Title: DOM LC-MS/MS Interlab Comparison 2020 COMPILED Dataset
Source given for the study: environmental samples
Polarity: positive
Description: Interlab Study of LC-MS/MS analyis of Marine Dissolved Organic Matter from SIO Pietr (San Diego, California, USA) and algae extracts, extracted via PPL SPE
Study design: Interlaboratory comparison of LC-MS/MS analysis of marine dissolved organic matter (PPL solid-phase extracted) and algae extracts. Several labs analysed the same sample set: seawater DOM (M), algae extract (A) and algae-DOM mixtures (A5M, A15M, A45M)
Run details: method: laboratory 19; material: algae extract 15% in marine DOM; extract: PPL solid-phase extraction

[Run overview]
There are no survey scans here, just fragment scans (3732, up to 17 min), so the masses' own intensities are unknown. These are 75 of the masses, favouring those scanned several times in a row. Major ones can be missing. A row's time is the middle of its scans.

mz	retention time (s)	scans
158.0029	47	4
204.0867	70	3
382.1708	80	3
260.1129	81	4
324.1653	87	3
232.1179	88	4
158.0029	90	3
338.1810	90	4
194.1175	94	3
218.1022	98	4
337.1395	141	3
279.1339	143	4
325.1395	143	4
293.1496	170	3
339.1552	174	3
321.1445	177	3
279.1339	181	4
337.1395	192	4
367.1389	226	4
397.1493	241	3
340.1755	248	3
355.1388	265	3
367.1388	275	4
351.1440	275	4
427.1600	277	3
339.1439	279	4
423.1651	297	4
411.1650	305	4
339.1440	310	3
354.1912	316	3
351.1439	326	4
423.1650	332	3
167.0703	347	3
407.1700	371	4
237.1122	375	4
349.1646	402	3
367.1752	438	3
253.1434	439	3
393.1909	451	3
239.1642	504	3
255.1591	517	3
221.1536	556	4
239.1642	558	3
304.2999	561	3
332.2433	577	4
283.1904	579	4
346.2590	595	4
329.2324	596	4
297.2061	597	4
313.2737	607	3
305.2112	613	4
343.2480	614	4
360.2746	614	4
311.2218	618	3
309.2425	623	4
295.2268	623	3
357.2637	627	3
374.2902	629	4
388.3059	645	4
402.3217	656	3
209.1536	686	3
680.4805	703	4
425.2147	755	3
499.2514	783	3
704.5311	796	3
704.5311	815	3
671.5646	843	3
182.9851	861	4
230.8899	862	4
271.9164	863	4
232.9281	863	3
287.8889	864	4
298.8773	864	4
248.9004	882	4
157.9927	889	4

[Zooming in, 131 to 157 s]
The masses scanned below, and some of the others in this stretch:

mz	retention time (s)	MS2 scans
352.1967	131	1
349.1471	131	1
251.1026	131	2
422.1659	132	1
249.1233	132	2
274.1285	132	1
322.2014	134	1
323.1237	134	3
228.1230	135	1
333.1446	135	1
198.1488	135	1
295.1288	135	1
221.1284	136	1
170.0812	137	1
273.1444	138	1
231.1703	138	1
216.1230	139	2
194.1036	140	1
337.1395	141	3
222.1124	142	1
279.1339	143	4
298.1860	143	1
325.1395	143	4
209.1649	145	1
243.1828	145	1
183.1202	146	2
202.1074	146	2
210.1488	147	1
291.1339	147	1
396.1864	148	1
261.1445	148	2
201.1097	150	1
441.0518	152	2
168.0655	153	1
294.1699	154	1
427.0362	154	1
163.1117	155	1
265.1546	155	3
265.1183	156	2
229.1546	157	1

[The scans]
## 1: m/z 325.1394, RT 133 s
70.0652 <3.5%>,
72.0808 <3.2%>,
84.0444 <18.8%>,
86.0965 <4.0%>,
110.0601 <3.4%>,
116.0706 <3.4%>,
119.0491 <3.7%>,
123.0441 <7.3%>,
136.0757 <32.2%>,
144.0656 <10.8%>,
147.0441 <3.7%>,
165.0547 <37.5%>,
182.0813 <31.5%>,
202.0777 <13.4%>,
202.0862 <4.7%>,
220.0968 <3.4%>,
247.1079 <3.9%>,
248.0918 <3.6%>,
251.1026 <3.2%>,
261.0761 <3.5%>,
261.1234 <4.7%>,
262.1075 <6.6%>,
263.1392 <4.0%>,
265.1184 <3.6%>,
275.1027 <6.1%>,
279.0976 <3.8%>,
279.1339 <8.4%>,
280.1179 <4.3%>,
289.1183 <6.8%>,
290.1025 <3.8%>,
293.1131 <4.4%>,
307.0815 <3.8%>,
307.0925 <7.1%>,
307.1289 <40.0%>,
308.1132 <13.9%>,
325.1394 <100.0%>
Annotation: Likely formula C15H20N2O6 ([M+H]+, ion C15H21N2O6+). Confidence 0.96.
Fragment ions: m/z 325.1394 C15H21N2O6+ (precursor); m/z 308.1132 C15H18NO6+ (loss of NH3); m/z 307.1289 C15H19N2O5+ (loss of H2O); m/z 293.1131 C14H17N2O5+ (loss of CH4O); m/z 290.1025 C15H16NO5+ (loss of H2O + NH3); m/z 289.1183 C15H17N2O4+ (loss of 2 H2O); m/z 280.1179 C14H18NO5+ (loss of CH3NO); m/z 279.1339 C14H19N2O4+ (loss of CH2O2); m/z 279.0976 C13H15N2O5+ (loss of C2H6O); m/z 275.1027 C14H15N2O4+; m/z 265.1184 C13H17N2O4+ (loss of C2H4O2); m/z 263.1392 C14H19N2O3+ (loss of CH2O3); m/z 262.1075 C14H16NO4+ (loss of CH5NO2); m/z 261.1234 C14H17N2O3+ (loss of CH2O2 + H2O); m/z 261.0761 C14H13O5+; m/z 251.1026 C12H15N2O4+ (loss of C3H6O2); m/z 248.0918 C13H14NO4+ (loss of C2H7NO2); m/z 247.1079 C13H15N2O3+ (loss of C2H6O3); m/z 220.0968 C12H14NO3+; m/z 182.0813 C9H12NO3+; m/z 165.0547 C9H9O3+; m/z 147.0441 C9H7O2+; m/z 144.0656 C6H10NO3+; m/z 136.0757 C8H10NO+; m/z 123.0441 C7H7O2+; m/z 119.0491 C8H7O+; m/z 116.0706 C5H10NO2+; m/z 110.0601 C6H8NO+; m/z 86.0965 C5H12N+; m/z 84.0444 C4H6NO+; m/z 72.0808 C4H10N+; m/z 70.0652 C4H8N+

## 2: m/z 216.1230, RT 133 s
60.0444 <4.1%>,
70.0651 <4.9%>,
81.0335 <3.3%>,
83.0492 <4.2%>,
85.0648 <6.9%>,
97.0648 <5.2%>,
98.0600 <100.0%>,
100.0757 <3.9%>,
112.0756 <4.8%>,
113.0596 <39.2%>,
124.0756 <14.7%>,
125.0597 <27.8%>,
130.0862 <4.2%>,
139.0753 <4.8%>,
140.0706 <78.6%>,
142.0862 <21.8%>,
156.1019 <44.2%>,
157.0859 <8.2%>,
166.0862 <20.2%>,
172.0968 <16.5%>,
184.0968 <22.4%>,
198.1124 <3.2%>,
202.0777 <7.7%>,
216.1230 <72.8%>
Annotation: Composition C10H18NO4+; not identified further. Confidence 1.00.
Fragment ions: m/z 216.1230 C10H18NO4+ (precursor); m/z 184.0968 C9H14NO3+ (loss of CH4O); m/z 172.0968 C8H14NO3+ (loss of C2H4O); m/z 166.0862 C9H12NO2+; m/z 157.0859 C8H13O3+ (loss of C2H5NO); m/z 156.1019 C8H14NO2+ (loss of C2H4O2); m/z 142.0862 C7H12NO2+ (loss of C3H6O2); m/z 140.0706 C7H10NO2+ (loss of C3H8O2); m/z 139.0753 C8H11O2+ (loss of C2H7NO2); m/z 130.0862 C6H12NO2+ (loss of C4H6O2); m/z 125.0597 C7H9O2+ (loss of C3H9NO2); m/z 124.0756 C7H10NO+ (loss of C3H8O3); m/z 113.0596 C6H9O2+; m/z 112.0756 C6H10NO+; m/z 98.0600 C5H8NO+; m/z 97.0648 C6H9O+; m/z 85.0648 C5H9O+; m/z 83.0492 C5H7O+; m/z 70.0651 C4H8N+; m/z 60.0444 C2H6NO+

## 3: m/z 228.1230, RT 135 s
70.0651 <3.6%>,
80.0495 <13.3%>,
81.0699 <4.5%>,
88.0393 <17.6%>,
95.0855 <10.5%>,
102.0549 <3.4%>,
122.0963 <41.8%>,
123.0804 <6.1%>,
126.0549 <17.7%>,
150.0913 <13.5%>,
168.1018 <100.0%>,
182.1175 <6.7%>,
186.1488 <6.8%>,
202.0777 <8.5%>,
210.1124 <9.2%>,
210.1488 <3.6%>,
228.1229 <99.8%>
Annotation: Likely formula C11H17NO4 ([M+H]+, ion C11H18NO4+). Confidence 0.71.
Fragment ions: m/z 228.1229 C11H18NO4+ (precursor); m/z 210.1124 C11H16NO3+ (loss of H2O); m/z 182.1175 C10H16NO2+ (loss of CH2O2); m/z 168.1018 C9H14NO2+ (loss of C2H4O2); m/z 150.0913 C9H12NO+ (loss of C2H6O3); m/z 126.0549 C6H8NO2+; m/z 122.0963 C8H12N+; m/z 95.0855 C7H11+; m/z 88.0393 C3H6NO2+; m/z 81.0699 C6H9+; m/z 80.0495 C5H6N+

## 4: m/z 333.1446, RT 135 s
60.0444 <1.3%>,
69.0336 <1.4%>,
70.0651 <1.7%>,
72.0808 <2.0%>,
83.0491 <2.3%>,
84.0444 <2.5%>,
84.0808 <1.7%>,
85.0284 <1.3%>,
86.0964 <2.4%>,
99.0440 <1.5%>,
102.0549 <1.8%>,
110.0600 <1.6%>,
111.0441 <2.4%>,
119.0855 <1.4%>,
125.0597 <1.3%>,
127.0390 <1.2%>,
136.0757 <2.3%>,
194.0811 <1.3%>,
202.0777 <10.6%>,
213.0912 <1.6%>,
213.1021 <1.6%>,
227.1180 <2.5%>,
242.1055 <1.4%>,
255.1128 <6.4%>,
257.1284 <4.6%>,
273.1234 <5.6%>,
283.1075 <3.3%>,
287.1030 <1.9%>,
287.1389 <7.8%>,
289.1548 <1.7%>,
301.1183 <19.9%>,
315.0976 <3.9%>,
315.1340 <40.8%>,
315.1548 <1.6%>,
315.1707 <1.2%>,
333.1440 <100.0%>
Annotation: Likely formula C17H20N2O5 ([M+H]+, ion C17H21N2O5+). Confidence 0.85.
Fragment ions: m/z 333.1440 C17H21N2O5+ (precursor); m/z 315.1340 C17H19N2O4+ (loss of H2O); m/z 301.1183 C16H17N2O4+ (loss of CH4O); m/z 289.1548 C16H21N2O3+ (loss of CO2); m/z 287.1389 C16H19N2O3+ (loss of CH2O2); m/z 287.1030 C15H15N2O4+ (loss of C2H6O); m/z 283.1075 C16H15N2O3+; m/z 273.1234 C15H17N2O3+ (loss of C2H4O2); m/z 257.1284 C15H17N2O2+ (loss of C2H4O3); m/z 255.1128 C15H15N2O2+ (loss of C2H6O3); m/z 227.1180 C14H15N2O+; m/z 213.1021 C13H13N2O+; m/z 136.0757 C8H10NO+; m/z 111.0441 C6H7O2+; m/z 102.0549 C4H8NO2+; m/z 86.0964 C5H12N+; m/z 84.0808 C5H10N+; m/z 84.0444 C4H6NO+; m/z 83.0491 C5H7O+; m/z 72.0808 C4H10N+; m/z 70.0651 C4H8N+

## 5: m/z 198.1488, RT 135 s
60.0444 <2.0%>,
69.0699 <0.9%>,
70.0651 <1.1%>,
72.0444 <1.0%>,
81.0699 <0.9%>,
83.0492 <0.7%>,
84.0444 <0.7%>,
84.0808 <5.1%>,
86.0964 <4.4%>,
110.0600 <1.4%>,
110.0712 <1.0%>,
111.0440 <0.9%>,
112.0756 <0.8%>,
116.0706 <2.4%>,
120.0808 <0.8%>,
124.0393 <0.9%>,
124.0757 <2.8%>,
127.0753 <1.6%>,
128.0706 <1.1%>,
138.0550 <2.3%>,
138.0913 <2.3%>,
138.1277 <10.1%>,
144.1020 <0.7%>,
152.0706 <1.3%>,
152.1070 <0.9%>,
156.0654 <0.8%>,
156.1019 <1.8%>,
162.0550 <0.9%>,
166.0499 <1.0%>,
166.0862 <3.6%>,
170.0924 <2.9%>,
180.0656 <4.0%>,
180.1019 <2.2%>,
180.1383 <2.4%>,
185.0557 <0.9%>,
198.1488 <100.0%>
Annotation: Composition C11H20NO2+; not identified further. Confidence 0.95.
Fragment ions: m/z 198.1488 C11H20NO2+ (precursor); m/z 180.1383 C11H18NO+ (loss of H2O); m/z 156.1019 C8H14NO2+ (loss of C3H6); m/z 152.1070 C9H14NO+ (loss of C2H6O); m/z 144.1020 C7H14NO2+ (loss of C4H6); m/z 138.1277 C9H16N+ (loss of C2H4O2); m/z 138.0913 C8H12NO+ (loss of C3H8O); m/z 128.0706 C6H10NO2+ (loss of C5H10); m/z 127.0753 C7H11O2+ (loss of C4H9N); m/z 124.0757 C7H10NO+ (loss of C4H10O); m/z 120.0808 C8H10N+; m/z 116.0706 C5H10NO2+ (loss of C6H10); m/z 112.0756 C6H10NO+ (loss of C5H10O); m/z 111.0440 C6H7O2+ (loss of C5H13N); m/z 110.0600 C6H8NO+ (loss of C5H12O); m/z 86.0964 C5H12N+; m/z 84.0808 C5H10N+; m/z 84.0444 C4H6NO+; m/z 83.0492 C5H7O+; m/z 81.0699 C6H9+; m/z 72.0444 C3H6NO+; m/z 70.0651 C4H8N+; m/z 69.0699 C5H9+; m/z 60.0444 C2H6NO+

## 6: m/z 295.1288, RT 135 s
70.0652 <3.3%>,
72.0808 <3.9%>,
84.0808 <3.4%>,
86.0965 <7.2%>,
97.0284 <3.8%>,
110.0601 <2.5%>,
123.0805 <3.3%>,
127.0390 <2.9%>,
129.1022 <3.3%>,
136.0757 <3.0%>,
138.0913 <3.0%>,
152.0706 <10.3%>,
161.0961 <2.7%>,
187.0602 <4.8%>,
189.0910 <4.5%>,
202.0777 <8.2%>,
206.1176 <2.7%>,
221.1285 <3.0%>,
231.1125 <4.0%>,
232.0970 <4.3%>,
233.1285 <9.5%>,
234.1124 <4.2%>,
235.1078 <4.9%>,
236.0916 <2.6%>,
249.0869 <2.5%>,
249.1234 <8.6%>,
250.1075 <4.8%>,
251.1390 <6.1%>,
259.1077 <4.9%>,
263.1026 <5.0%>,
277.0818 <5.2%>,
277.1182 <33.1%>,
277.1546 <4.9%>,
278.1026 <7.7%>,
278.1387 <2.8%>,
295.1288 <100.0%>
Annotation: Composition C14H19N2O5+; not identified further. Confidence 1.00.
Fragment ions: m/z 295.1288 C14H19N2O5+ (precursor); m/z 278.1026 C14H16NO5+ (loss of NH3); m/z 277.1182 C14H17N2O4+ (loss of H2O); m/z 263.1026 C13H15N2O4+ (loss of CH4O); m/z 259.1077 C14H15N2O3+ (loss of 2 H2O); m/z 251.1390 C13H19N2O3+ (loss of CO2); m/z 250.1075 C13H16NO4+ (loss of CH3NO); m/z 249.1234 C13H17N2O3+ (loss of CH2O2); m/z 249.0869 C12H13N2O4+ (loss of C2H6O); m/z 236.0916 C12H14NO4+ (loss of C2H5NO); m/z 235.1078 C12H15N2O3+ (loss of C2H4O2); m/z 234.1124 C13H16NO3+ (loss of CH3NO2); m/z 233.1285 C13H17N2O2+ (loss of CH2O3); m/z 232.0970 C13H14NO3+ (loss of CH5NO2); m/z 231.1125 C13H15N2O2+ (loss of CH2O2 + H2O); m/z 221.1285 C12H17N2O2+ (loss of C2H2O3); m/z 206.1176 C12H16NO2+ (loss of C2H3NO3); m/z 189.0910 C12H13O2+; m/z 187.0602 C8H11O5+; m/z 161.0961 C11H13O+; m/z 152.0706 C8H10NO2+; m/z 138.0913 C8H12NO+; m/z 136.0757 C8H10NO+; m/z 129.1022 C6H13N2O+; m/z 127.0390 C6H7O3+; m/z 110.0601 C6H8NO+; m/z 97.0284 C5H5O2+; m/z 86.0965 C5H12N+; m/z 84.0808 C5H10N+; m/z 72.0808 C4H10N+; m/z 70.0652 C4H8N+

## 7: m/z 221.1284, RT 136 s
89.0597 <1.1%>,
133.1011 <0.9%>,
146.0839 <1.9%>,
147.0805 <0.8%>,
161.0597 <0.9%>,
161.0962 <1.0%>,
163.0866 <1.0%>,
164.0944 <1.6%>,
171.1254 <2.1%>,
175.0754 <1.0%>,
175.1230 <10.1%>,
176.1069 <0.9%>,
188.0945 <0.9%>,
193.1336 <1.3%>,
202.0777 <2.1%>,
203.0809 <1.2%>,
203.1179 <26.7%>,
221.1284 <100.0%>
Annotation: Likely formula C12H16N2O2 ([M+H]+, ion C12H17N2O2+). Confidence 0.75.
Fragment ions: m/z 221.1284 C12H17N2O2+ (precursor); m/z 203.1179 C12H15N2O+ (loss of H2O); m/z 193.1336 C11H17N2O+ (loss of CO); m/z 175.1230 C11H15N2+ (loss of CH2O2)

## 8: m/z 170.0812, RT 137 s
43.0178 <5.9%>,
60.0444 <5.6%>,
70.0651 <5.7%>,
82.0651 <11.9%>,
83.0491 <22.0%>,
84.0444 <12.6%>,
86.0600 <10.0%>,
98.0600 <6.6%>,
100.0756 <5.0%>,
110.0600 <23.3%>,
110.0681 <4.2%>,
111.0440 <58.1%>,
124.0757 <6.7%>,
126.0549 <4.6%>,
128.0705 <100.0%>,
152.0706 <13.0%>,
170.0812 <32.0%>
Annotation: Composition C8H12NO3+; not identified further. Confidence 1.00.
Fragment ions: m/z 170.0812 C8H12NO3+ (precursor); m/z 152.0706 C8H10NO2+ (loss of H2O); m/z 128.0705 C6H10NO2+ (loss of C2H2O); m/z 126.0549 C6H8NO2+ (loss of C2H4O); m/z 124.0757 C7H10NO+ (loss of CH2O2); m/z 111.0440 C6H7O2+ (loss of C2H5NO); m/z 110.0600 C6H8NO+ (loss of C2H4O2); m/z 100.0756 C5H10NO+ (loss of C3H2O2); m/z 98.0600 C5H8NO+ (loss of C3H4O2); m/z 86.0600 C4H8NO+ (loss of C4H4O2); m/z 84.0444 C4H6NO+ (loss of C4H6O2); m/z 83.0491 C5H7O+ (loss of C3H5NO2); m/z 82.0651 C5H8N+ (loss of C3H4O3); m/z 70.0651 C4H8N+; m/z 60.0444 C2H6NO+; m/z 43.0178 C2H3O+

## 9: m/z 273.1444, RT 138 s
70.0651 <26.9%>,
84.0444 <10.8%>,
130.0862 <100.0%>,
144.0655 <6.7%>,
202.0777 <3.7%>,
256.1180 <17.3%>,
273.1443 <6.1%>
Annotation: Likely formula C12H20N2O5 ([M+H]+, ion C12H21N2O5+). Confidence 0.99.
Fragment ions: m/z 273.1443 C12H21N2O5+ (precursor); m/z 256.1180 C12H18NO5+ (loss of NH3); m/z 144.0655 C6H10NO3+; m/z 130.0862 C6H12NO2+; m/z 84.0444 C4H6NO+; m/z 70.0651 C4H8N+
Possible structures for C12H20N2O5 [M+H]+ (probability): COC(=O)C(N)CCC(=O)N1CCCC1C(=O)OC (in silico): 17%; none of these: 83%

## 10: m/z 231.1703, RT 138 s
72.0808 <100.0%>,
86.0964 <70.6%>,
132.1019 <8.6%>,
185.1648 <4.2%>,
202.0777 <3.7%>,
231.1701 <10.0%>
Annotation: [M+H]+, C11H22N2O3, C(C)C(C)C(NC(=O)C(N)C(C)C)C(=O)O, ValylIsoleucine [level 2] A positional isomer or stereoisomer could give the same spectrum.
Fragment ions: m/z 231.1701 C11H23N2O3+ (precursor); m/z 185.1648 C10H21N2O+ (loss of CH2O2); m/z 132.1019 C6H14NO2+ (loss of C5H9NO); m/z 86.0964 C5H12N+; m/z 72.0808 C4H10N+

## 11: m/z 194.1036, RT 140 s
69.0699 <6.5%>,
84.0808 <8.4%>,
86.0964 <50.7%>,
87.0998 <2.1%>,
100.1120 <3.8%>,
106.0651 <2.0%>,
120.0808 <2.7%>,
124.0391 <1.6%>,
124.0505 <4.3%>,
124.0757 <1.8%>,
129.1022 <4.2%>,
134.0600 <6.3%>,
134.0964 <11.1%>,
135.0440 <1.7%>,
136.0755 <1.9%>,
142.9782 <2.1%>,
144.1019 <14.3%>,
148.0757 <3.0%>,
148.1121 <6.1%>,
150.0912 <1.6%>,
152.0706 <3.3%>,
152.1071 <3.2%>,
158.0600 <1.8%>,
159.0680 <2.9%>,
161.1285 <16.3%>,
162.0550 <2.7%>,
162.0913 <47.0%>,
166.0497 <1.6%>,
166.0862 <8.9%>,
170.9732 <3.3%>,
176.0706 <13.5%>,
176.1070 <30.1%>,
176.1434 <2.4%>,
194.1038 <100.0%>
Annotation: Ion formula probably C8H12N5O+. The call may need more than this one scan.

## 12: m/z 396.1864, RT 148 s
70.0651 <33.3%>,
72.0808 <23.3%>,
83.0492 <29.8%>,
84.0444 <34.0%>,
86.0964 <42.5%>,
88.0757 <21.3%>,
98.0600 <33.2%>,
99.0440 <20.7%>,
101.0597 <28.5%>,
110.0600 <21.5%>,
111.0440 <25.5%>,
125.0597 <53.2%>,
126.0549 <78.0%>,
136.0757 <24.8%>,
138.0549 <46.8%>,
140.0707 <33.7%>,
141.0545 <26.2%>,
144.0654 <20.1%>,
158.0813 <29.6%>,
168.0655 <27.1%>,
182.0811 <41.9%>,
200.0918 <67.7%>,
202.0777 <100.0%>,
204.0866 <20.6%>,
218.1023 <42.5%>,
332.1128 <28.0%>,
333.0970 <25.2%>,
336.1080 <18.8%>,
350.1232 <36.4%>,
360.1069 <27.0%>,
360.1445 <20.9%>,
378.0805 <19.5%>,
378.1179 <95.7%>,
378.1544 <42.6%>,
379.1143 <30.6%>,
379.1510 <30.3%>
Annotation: Likely formula C16H29NO10 ([M+H]+, ion C16H30NO10+). Confidence 0.80.
Fragment ions: m/z 218.1023 C9H16NO5+; m/z 204.0866 C8H14NO5+; m/z 200.0918 C9H14NO4+; m/z 182.0811 C9H12NO3+; m/z 168.0655 C8H10NO3+; m/z 158.0813 C7H12NO3+; m/z 144.0654 C6H10NO3+; m/z 141.0545 C7H9O3+; m/z 140.0707 C7H10NO2+; m/z 138.0549 C7H8NO2+; m/z 136.0757 C8H10NO+; m/z 126.0549 C6H8NO2+; m/z 125.0597 C7H9O2+; m/z 111.0440 C6H7O2+; m/z 110.0600 C6H8NO+; m/z 101.0597 C5H9O2+; m/z 99.0440 C5H7O2+; m/z 98.0600 C5H8NO+; m/z 88.0757 C4H10NO+; m/z 86.0964 C5H12N+; m/z 84.0444 C4H6NO+; m/z 83.0492 C5H7O+; m/z 72.0808 C4H10N+; m/z 70.0651 C4H8N+

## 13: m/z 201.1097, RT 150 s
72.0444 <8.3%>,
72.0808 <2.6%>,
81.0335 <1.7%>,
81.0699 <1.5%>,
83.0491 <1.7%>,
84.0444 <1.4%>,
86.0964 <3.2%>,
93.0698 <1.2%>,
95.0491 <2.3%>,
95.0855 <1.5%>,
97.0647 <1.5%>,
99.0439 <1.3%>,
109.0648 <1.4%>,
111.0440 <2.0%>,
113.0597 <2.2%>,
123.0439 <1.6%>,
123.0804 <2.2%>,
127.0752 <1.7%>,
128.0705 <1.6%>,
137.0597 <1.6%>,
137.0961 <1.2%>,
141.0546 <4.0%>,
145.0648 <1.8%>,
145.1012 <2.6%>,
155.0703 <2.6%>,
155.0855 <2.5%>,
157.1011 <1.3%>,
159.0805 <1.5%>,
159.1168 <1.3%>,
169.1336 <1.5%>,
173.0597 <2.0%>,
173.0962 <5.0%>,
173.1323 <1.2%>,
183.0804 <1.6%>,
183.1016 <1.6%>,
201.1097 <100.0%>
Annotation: Low-mass fragments fit 155.0703 C8H11O3+, 141.0546 C7H9O3+, 128.0705 C6H10NO2+, 127.0752 C7H11O2+, 72.0808 C4H10N+. No confident formula. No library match.

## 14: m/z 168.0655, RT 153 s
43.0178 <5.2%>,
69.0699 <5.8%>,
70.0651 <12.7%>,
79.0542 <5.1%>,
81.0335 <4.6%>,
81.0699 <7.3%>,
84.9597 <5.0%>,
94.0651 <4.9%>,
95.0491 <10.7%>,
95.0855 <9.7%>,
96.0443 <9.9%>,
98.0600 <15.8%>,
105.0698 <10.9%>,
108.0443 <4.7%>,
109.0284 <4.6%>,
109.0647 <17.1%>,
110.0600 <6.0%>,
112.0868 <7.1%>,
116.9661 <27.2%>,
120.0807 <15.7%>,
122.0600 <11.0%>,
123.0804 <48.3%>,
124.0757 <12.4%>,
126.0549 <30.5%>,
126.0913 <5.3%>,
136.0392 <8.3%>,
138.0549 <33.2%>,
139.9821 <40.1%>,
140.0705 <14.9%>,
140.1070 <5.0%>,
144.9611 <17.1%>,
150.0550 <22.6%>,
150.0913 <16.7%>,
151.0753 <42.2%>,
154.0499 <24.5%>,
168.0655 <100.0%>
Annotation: Composition C8H10NO3+; not identified further. Confidence 0.99.
Fragment ions: m/z 168.0655 C8H10NO3+ (precursor); m/z 154.0499 C7H8NO3+ (loss of CH2); m/z 150.0550 C8H8NO2+ (loss of H2O); m/z 140.0705 C7H10NO2+ (loss of CO); m/z 138.0549 C7H8NO2+ (loss of CH2O); m/z 136.0392 C7H6NO2+ (loss of CH4O); m/z 126.0549 C6H8NO2+ (loss of C2H2O); m/z 124.0757 C7H10NO+ (loss of CO2); m/z 122.0600 C7H8NO+ (loss of CH2O2); m/z 110.0600 C6H8NO+ (loss of C2H2O2); m/z 109.0647 C7H9O+ (loss of CHNO2); m/z 109.0284 C6H5O2+ (loss of C2H5NO); m/z 108.0443 C6H6NO+ (loss of C2H4O2); m/z 98.0600 C5H8NO+ (loss of C3H2O2); m/z 96.0443 C5H6NO+ (loss of C3H4O2); m/z 95.0491 C6H7O+ (loss of C2H3NO2); m/z 94.0651 C6H8N+ (loss of C2H2O3); m/z 81.0699 C6H9+ (loss of C2HNO3); m/z 81.0335 C5H5O+ (loss of C3H5NO2); m/z 79.0542 C6H7+ (loss of C2H3NO3); m/z 70.0651 C4H8N+ (loss of C4H2O3); m/z 69.0699 C5H9+ (loss of C3HNO3); m/z 43.0178 C2H3O+

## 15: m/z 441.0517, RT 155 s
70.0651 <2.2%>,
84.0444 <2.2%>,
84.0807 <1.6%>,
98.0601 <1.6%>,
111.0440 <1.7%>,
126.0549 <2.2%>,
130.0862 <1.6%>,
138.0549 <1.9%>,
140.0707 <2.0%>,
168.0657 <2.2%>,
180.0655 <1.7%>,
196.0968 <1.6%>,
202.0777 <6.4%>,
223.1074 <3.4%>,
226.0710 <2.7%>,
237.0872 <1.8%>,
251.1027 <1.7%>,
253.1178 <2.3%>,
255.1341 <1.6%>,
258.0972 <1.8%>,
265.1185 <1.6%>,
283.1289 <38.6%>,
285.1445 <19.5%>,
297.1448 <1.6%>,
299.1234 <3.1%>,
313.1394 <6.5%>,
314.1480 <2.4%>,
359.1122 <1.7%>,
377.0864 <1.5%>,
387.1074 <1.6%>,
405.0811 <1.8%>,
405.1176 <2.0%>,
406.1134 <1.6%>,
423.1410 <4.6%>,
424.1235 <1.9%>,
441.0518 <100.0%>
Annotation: Low-mass fragments fit 168.0657 C8H10NO3+, 140.0707 C7H10NO2+, 126.0549 C6H8NO2+, 84.0444 C4H6NO+, 70.0651 C4H8N+. No confident formula. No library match.

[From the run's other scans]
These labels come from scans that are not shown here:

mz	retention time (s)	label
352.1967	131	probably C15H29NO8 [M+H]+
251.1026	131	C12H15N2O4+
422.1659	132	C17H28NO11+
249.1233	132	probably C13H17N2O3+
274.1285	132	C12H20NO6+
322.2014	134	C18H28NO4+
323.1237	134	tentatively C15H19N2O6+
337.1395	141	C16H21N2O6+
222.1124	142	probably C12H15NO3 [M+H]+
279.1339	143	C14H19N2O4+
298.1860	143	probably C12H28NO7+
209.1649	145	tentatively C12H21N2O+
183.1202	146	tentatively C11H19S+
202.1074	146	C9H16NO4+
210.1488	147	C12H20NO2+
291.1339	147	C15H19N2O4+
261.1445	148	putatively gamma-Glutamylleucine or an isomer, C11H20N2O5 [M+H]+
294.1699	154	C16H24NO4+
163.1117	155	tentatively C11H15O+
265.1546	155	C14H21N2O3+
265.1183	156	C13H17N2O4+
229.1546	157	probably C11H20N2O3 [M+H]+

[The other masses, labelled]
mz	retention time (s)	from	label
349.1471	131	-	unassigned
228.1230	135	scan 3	probably C11H17NO4 [M+H]+
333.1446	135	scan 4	probably C17H20N2O5 [M+H]+
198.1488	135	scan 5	C11H20NO2+
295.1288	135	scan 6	C14H19N2O5+
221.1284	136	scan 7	probably C12H16N2O2 [M+H]+
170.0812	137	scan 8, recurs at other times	C8H12NO3+ (perhaps background, or a peak's tail)
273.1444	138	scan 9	probably C12H20N2O5 [M+H]+
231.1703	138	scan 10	putatively ValylIsoleucine or an isomer, C11H22N2O3 [M+H]+
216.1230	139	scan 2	C10H18NO4+
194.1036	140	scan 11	tentatively C8H12N5O+
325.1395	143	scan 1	probably C15H20N2O6 [M+H]+
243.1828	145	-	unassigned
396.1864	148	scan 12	probably C16H29NO10 [M+H]+
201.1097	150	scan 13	unassigned
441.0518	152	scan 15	unassigned
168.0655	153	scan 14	C8H10NO3+
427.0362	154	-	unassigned